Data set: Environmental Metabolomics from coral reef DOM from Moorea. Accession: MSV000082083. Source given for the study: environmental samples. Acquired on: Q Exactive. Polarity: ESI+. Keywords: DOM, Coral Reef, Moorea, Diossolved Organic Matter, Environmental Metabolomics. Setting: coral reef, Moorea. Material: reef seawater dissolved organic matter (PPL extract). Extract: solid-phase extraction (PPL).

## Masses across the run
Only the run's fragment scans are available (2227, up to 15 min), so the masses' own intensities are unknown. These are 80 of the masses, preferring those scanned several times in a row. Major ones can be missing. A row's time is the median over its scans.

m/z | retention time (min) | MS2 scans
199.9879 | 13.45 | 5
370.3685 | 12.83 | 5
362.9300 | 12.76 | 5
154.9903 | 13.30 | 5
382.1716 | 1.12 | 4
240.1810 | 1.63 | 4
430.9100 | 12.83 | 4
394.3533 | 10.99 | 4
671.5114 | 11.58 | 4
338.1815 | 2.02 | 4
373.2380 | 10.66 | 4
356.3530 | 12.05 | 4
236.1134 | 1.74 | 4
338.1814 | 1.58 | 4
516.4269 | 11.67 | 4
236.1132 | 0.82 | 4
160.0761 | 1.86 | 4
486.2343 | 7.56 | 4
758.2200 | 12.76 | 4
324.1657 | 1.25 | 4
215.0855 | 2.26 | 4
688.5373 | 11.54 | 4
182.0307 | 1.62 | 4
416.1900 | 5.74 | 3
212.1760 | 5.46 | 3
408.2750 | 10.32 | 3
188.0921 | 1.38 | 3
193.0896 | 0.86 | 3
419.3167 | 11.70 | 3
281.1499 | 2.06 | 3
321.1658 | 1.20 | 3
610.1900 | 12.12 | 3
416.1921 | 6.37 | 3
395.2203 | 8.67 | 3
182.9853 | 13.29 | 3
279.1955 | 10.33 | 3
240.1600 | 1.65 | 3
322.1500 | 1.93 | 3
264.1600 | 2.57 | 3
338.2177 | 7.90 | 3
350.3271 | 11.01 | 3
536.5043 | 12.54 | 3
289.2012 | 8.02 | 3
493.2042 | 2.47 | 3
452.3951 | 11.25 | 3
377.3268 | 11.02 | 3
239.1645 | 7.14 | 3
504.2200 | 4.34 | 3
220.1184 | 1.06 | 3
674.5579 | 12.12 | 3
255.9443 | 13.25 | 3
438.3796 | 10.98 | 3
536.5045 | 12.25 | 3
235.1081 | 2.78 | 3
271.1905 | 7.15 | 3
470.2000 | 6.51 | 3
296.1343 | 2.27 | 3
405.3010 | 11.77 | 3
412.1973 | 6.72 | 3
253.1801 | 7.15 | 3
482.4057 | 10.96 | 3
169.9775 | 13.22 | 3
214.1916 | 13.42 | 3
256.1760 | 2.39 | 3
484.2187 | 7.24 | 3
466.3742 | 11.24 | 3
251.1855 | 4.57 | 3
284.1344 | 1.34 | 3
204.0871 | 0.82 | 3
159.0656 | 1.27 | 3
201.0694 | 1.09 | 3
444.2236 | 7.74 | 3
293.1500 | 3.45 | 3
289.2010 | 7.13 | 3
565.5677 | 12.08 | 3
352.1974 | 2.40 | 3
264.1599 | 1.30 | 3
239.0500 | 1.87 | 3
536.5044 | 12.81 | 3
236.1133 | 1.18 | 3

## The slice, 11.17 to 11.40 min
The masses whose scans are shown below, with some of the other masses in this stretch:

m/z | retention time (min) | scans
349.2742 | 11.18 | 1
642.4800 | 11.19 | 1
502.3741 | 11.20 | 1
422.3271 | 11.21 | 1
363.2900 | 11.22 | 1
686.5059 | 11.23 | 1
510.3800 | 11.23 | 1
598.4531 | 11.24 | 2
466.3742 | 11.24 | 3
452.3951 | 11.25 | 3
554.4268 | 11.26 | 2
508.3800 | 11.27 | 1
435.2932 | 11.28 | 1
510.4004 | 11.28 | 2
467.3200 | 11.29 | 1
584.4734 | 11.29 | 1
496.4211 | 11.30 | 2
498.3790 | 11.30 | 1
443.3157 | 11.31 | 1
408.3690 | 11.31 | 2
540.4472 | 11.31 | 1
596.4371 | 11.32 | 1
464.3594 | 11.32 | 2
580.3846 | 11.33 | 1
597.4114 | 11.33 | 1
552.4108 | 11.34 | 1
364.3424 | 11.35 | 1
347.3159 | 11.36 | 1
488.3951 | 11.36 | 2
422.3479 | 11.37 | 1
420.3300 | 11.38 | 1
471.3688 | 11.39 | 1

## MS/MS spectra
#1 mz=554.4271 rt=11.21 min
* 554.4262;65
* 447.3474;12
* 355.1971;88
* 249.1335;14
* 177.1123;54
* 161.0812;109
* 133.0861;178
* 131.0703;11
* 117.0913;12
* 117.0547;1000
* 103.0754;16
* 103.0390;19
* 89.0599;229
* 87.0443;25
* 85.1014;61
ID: Assigned ions: 161.0812 C7H13O4+, 133.0861 C6H13O3+, 117.0547 C5H9O3+, 89.0599 C4H9O2+. [M+NH4]+ of C28H56O9; a weak lead is CCCCCCCCCCCCCOCCOCCOCCOCCOCCOCCOCC(=O)OC or something close to it. Likely class: Carboxylic acids and derivatives.

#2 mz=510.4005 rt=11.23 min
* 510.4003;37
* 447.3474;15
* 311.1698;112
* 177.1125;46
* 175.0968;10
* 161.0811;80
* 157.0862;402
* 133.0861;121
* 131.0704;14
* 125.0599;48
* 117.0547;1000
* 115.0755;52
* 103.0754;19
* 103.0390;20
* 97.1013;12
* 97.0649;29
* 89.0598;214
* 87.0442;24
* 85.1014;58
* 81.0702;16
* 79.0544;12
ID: Fragments: 157.0862 C8H13O3+, 117.0547 C5H9O3+, 89.0598 C4H9O2+. [M+NH4]+ of C26H52O8; a weak lead is CCCCCCCCCCCCCOCCOCCOCCOCCOCCOCC(=O)OC or something close to it. Likely class: Carboxylic acids and derivatives.

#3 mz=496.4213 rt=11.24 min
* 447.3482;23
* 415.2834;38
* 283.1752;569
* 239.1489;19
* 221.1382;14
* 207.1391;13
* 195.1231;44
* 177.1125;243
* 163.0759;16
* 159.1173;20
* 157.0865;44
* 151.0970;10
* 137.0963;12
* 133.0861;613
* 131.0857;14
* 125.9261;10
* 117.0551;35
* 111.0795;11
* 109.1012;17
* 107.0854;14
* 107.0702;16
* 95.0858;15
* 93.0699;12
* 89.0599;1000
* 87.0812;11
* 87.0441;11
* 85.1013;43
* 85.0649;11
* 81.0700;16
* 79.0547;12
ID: Fragment formulas: 283.1752 C12H27O7+, 195.1231 C8H19O5+. C26H58NO7+; most likely C26H54O7 as [M+NH4]+. No structure assigned.

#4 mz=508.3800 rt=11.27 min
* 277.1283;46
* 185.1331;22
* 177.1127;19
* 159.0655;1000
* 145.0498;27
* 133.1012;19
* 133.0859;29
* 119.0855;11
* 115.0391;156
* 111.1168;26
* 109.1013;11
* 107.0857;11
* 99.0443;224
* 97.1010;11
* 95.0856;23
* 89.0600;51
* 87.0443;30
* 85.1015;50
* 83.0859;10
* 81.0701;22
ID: Fragments with one fitting formula: 159.0655 C7H11O4+, 115.0391 C5H7O3+, 99.0443 C5H7O2+, 89.0600 C4H9O2+, 85.1015 C6H13+.

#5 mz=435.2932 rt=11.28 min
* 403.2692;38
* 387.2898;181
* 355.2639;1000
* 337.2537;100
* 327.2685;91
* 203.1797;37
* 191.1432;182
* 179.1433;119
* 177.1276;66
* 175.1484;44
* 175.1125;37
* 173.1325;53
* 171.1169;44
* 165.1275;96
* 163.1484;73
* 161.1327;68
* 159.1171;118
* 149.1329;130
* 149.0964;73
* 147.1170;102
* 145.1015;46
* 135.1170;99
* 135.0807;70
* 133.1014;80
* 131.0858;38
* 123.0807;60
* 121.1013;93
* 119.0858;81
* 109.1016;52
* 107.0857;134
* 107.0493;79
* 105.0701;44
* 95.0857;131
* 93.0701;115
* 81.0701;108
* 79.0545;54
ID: Assigned ions: 355.2639 C24H35O2+, 191.1432 C13H19O+. Level 4: C26H43O3S+.

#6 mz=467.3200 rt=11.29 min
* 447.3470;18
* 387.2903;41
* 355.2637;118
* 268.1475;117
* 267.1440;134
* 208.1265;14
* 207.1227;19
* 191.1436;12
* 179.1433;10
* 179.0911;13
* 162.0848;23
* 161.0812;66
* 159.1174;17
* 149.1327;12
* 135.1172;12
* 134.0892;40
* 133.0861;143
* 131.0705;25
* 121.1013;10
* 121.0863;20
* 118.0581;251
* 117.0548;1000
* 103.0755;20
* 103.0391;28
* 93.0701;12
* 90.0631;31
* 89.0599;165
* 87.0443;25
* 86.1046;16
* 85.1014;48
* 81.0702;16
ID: C26H44NO6+; most likely C26H40O6 as [M+NH4]+. No structure assigned. The selected precursor is its M+1 isotope peak.

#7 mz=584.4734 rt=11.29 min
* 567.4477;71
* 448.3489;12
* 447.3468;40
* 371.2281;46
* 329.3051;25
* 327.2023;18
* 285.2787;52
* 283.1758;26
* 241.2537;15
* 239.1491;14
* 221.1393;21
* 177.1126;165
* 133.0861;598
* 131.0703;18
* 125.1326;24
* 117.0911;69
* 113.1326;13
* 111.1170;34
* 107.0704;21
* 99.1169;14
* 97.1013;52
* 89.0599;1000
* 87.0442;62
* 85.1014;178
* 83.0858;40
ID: Assigned product ions: 177.1126 C8H17O4+, 133.0861 C6H13O3+, 89.0599 C4H9O2+, 85.1014 C6H13+. [M+NH4]+ of C30H62O9; a weak lead is CCCCCCCCCCCCCCOCCOCCOCCOCCOCCOCCOCCOCCO or something close to it. Likely class: Organooxygen compounds.

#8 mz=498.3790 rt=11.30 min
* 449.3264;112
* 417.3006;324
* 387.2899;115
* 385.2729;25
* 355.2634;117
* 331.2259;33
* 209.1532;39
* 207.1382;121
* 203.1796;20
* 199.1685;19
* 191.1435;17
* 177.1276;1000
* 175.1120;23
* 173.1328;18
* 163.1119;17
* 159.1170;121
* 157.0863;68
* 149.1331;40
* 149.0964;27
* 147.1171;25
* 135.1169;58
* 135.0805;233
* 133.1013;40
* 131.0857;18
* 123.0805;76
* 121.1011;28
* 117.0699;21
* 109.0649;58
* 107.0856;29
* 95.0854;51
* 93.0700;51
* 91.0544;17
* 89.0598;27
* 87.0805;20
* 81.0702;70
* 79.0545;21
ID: Assigned product ions: 417.3006 C26H41O4+, 387.2899 C25H39O3+, 207.1382 C13H19O2+, 177.1276 C12H17O+, 159.1170 C12H15+, 135.0805 C9H11O+. C28H52NO6+; most likely C28H48O6 as [M+NH4]+. No structure assigned.

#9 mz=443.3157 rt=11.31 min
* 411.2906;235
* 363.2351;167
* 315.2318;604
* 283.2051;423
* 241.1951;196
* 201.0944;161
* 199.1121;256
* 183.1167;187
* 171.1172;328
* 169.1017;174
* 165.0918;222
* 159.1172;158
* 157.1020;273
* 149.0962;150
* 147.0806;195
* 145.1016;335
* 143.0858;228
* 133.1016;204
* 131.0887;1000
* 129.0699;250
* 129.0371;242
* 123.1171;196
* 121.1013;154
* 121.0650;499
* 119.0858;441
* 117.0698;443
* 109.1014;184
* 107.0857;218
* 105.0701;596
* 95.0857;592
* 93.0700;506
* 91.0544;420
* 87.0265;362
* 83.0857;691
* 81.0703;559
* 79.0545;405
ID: Precursor loses CH4O to 411.2906. The ion is C28H43O4+. A better scan would help confirm this.

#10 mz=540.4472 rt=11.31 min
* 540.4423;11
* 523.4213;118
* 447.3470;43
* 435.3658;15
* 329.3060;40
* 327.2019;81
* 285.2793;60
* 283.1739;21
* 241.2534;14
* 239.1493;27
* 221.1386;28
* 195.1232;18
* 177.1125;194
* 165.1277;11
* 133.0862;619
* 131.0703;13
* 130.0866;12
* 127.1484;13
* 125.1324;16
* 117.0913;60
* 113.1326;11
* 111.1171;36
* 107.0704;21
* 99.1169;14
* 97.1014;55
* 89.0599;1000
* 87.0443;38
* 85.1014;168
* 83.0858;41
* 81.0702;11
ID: Precursor loses NH3 to 523.4213. Fragment formulas: 523.4213 C28H59O8+, 327.2019 C14H31O8+, 285.2793 C18H37O2+, 117.0913 C6H13O2+, 97.1014 C7H13+, 85.1014 C6H13+. [M+NH4]+ of C28H58O8; a weak lead is CCCCCCCCCCCCCCOCCOCCOCCOCCOCCOCCOCCO or something close to it. Likely class: Organooxygen compounds.

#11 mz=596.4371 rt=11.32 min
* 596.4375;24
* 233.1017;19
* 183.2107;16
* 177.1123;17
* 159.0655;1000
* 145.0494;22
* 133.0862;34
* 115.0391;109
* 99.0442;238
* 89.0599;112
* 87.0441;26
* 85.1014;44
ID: Fragment formulas: 159.0655 C7H11O4+, 115.0391 C5H7O3+, 99.0442 C5H7O2+, 89.0599 C4H9O2+. C30H62NO10+; most likely C30H58O10 as [M+NH4]+. No structure assigned.
Structure candidates for C30H58O10 [M+NH4]+, most likely first: CCCCCCCCCCCCCOCCOCCOCCOCCOCCOCCOC(=O)CCC(=O)OC (in silico) (0.17); other (0.83)

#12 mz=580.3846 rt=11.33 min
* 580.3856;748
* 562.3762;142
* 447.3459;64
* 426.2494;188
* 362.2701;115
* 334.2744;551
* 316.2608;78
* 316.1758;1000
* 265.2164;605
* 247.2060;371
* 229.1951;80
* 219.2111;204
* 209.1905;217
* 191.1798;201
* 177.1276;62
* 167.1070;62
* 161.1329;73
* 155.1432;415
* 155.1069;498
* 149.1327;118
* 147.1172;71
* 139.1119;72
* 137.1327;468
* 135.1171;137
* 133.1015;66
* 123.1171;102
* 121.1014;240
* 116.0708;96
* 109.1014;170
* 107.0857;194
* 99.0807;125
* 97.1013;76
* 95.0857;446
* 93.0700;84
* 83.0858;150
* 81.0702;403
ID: Fragment formulas: 334.2744 C21H36NO2+, 316.1758 C15H26NO6+, 265.2164 C17H29O2+, 155.1069 C9H15O2+, 137.1327 C10H17+, 95.0857 C7H11+. The ion is C32H54NO8+.

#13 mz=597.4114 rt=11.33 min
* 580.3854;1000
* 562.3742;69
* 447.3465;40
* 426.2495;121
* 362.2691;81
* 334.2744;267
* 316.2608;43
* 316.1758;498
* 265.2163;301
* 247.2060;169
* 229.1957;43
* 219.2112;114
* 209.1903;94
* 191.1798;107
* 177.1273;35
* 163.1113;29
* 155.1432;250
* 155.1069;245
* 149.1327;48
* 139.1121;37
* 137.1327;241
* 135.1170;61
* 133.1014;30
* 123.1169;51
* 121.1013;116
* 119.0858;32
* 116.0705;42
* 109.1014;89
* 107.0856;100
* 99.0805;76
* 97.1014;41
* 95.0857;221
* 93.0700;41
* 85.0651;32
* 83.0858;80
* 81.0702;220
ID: Assigned ions: 580.3854 C32H54NO8+, 334.2744 C21H36NO2+, 316.1758 C15H26NO6+, 265.2163 C17H29O2+, 155.1432 C10H19O+, 155.1069 C9H15O2+. C32H57N2O8+; most likely C32H53NO8 as [M+NH4]+. No structure assigned.

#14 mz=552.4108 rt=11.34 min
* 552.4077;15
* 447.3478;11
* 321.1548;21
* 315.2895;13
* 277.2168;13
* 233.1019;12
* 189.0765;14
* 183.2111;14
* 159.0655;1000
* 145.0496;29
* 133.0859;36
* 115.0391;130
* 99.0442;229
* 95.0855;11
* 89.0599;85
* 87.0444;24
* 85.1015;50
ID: Fragments: 159.0655 C7H11O4+, 99.0442 C5H7O2+. C28H58NO9+; most likely C28H54O9 as [M+NH4]+. No structure assigned. Likely class: Carboxylic acids and derivatives.
Structure candidates for C28H54O9 [M+NH4]+, most likely first: CCCCCCCCCCCCCOCCOCCOCCOCCOCCOC(=O)CCC(=O)OC (in silico) (0.14); CCCCCCCCCCCCCOCCOCCOCCOCCOCCOC(=O)CCCC(=O)O (in silico) (0.03); other (0.83)

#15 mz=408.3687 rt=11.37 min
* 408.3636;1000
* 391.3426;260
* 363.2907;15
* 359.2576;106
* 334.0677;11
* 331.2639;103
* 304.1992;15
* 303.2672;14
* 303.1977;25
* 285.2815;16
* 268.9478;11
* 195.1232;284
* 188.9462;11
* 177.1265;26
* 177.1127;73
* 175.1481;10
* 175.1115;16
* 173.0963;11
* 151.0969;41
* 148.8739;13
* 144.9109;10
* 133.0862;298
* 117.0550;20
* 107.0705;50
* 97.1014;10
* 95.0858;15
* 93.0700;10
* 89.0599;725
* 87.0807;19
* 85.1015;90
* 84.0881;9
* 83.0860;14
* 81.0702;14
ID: Precursor loses NH3 to 391.3426. Fragments with one fitting formula: 151.0969 C6H15O4+, 133.0862 C6H13O3+, 107.0705 C4H11O3+, 89.0599 C4H9O2+, 85.1015 C6H13+. Possible markers: 133.0862 (polyethylene glycol unit), 89.0599 (polyethylene glycol unit).

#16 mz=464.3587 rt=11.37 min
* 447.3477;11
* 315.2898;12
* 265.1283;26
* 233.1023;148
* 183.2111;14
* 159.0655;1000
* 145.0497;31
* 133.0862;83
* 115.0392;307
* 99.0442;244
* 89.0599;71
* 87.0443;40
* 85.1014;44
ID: C24H50NO7+; most likely C24H46O7 as [M+NH4]+. No structure assigned.

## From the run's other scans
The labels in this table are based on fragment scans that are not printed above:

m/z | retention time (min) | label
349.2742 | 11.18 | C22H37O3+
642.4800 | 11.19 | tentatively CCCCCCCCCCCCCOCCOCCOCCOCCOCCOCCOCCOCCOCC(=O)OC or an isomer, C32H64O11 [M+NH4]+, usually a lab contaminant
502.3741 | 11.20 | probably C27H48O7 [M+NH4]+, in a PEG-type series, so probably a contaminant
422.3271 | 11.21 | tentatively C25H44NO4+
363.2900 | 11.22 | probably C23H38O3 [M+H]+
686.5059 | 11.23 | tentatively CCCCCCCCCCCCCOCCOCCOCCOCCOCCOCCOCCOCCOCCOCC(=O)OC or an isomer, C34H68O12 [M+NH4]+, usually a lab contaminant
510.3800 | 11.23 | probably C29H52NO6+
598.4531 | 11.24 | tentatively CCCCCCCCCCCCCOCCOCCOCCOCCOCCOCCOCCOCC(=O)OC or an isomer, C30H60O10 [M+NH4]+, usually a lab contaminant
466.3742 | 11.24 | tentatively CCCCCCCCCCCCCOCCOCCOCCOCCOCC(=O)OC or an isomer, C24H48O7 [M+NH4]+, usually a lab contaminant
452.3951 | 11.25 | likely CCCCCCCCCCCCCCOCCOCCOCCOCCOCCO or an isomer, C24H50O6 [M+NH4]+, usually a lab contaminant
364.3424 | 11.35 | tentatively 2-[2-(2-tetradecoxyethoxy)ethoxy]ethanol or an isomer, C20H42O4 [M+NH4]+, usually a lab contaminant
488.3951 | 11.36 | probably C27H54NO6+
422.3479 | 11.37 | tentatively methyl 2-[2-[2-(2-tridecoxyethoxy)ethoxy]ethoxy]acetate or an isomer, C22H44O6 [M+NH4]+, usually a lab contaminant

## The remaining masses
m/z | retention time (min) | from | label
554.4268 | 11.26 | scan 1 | tentatively CCCCCCCCCCCCCOCCOCCOCCOCCOCCOCCOCC(=O)OC or an isomer, C28H56O9 [M+NH4]+, usually a lab contaminant
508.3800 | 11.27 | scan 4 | not assigned
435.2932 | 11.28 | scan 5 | C26H43O3S+
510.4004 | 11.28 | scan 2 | tentatively CCCCCCCCCCCCCOCCOCCOCCOCCOCCOCC(=O)OC or an isomer, C26H52O8 [M+NH4]+, usually a lab contaminant
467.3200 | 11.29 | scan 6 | perhaps an isotope peak of C26H44NO6+
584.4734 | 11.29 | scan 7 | tentatively CCCCCCCCCCCCCCOCCOCCOCCOCCOCCOCCOCCOCCO or an isomer, C30H62O9 [M+NH4]+, usually a lab contaminant
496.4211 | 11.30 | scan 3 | probably C26H54O7 [M+NH4]+, in a PEG-type series, so probably a contaminant
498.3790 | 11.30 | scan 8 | probably C28H48O6 [M+NH4]+
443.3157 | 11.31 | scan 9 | probably C28H43O4+
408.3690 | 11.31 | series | likely a PEG-type polymer or detergent, in a series 44.026 Da apart in neutral mass
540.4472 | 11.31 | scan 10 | tentatively CCCCCCCCCCCCCCOCCOCCOCCOCCOCCOCCOCCO or an isomer, C28H58O8 [M+NH4]+, usually a lab contaminant
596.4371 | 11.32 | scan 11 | probably C30H58O10 [M+NH4]+
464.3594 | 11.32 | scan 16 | probably C24H46O7 [M+NH4]+
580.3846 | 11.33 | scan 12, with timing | probably [M+H]+ of the molecule that gives 597.4114 (C32H53NO8)
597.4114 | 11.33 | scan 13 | probably C32H53NO8 [M+NH4]+
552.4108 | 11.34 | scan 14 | probably C28H54O9 [M+NH4]+
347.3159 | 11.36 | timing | probably [M+H]+ of the molecule that gives 364.3424 (tentatively 2-[2-(2-tetradecoxyethoxy)ethoxy]ethanol or an isomer), usually a lab contaminant
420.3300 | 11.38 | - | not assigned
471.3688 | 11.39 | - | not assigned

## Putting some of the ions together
- At 11.33 min, 2 masses probably come from one molecule, C32H53NO8: 597.4114 [M+NH4]+ and 580.3846 [M+H]+.
- At 11.35 min, 2 masses probably come from one molecule, tentatively 2-[2-(2-tetradecoxyethoxy)ethoxy]ethanol or an isomer (C20H42O4), usually a lab contaminant: 364.3424 [M+NH4]+ and 347.3159 [M+H]+.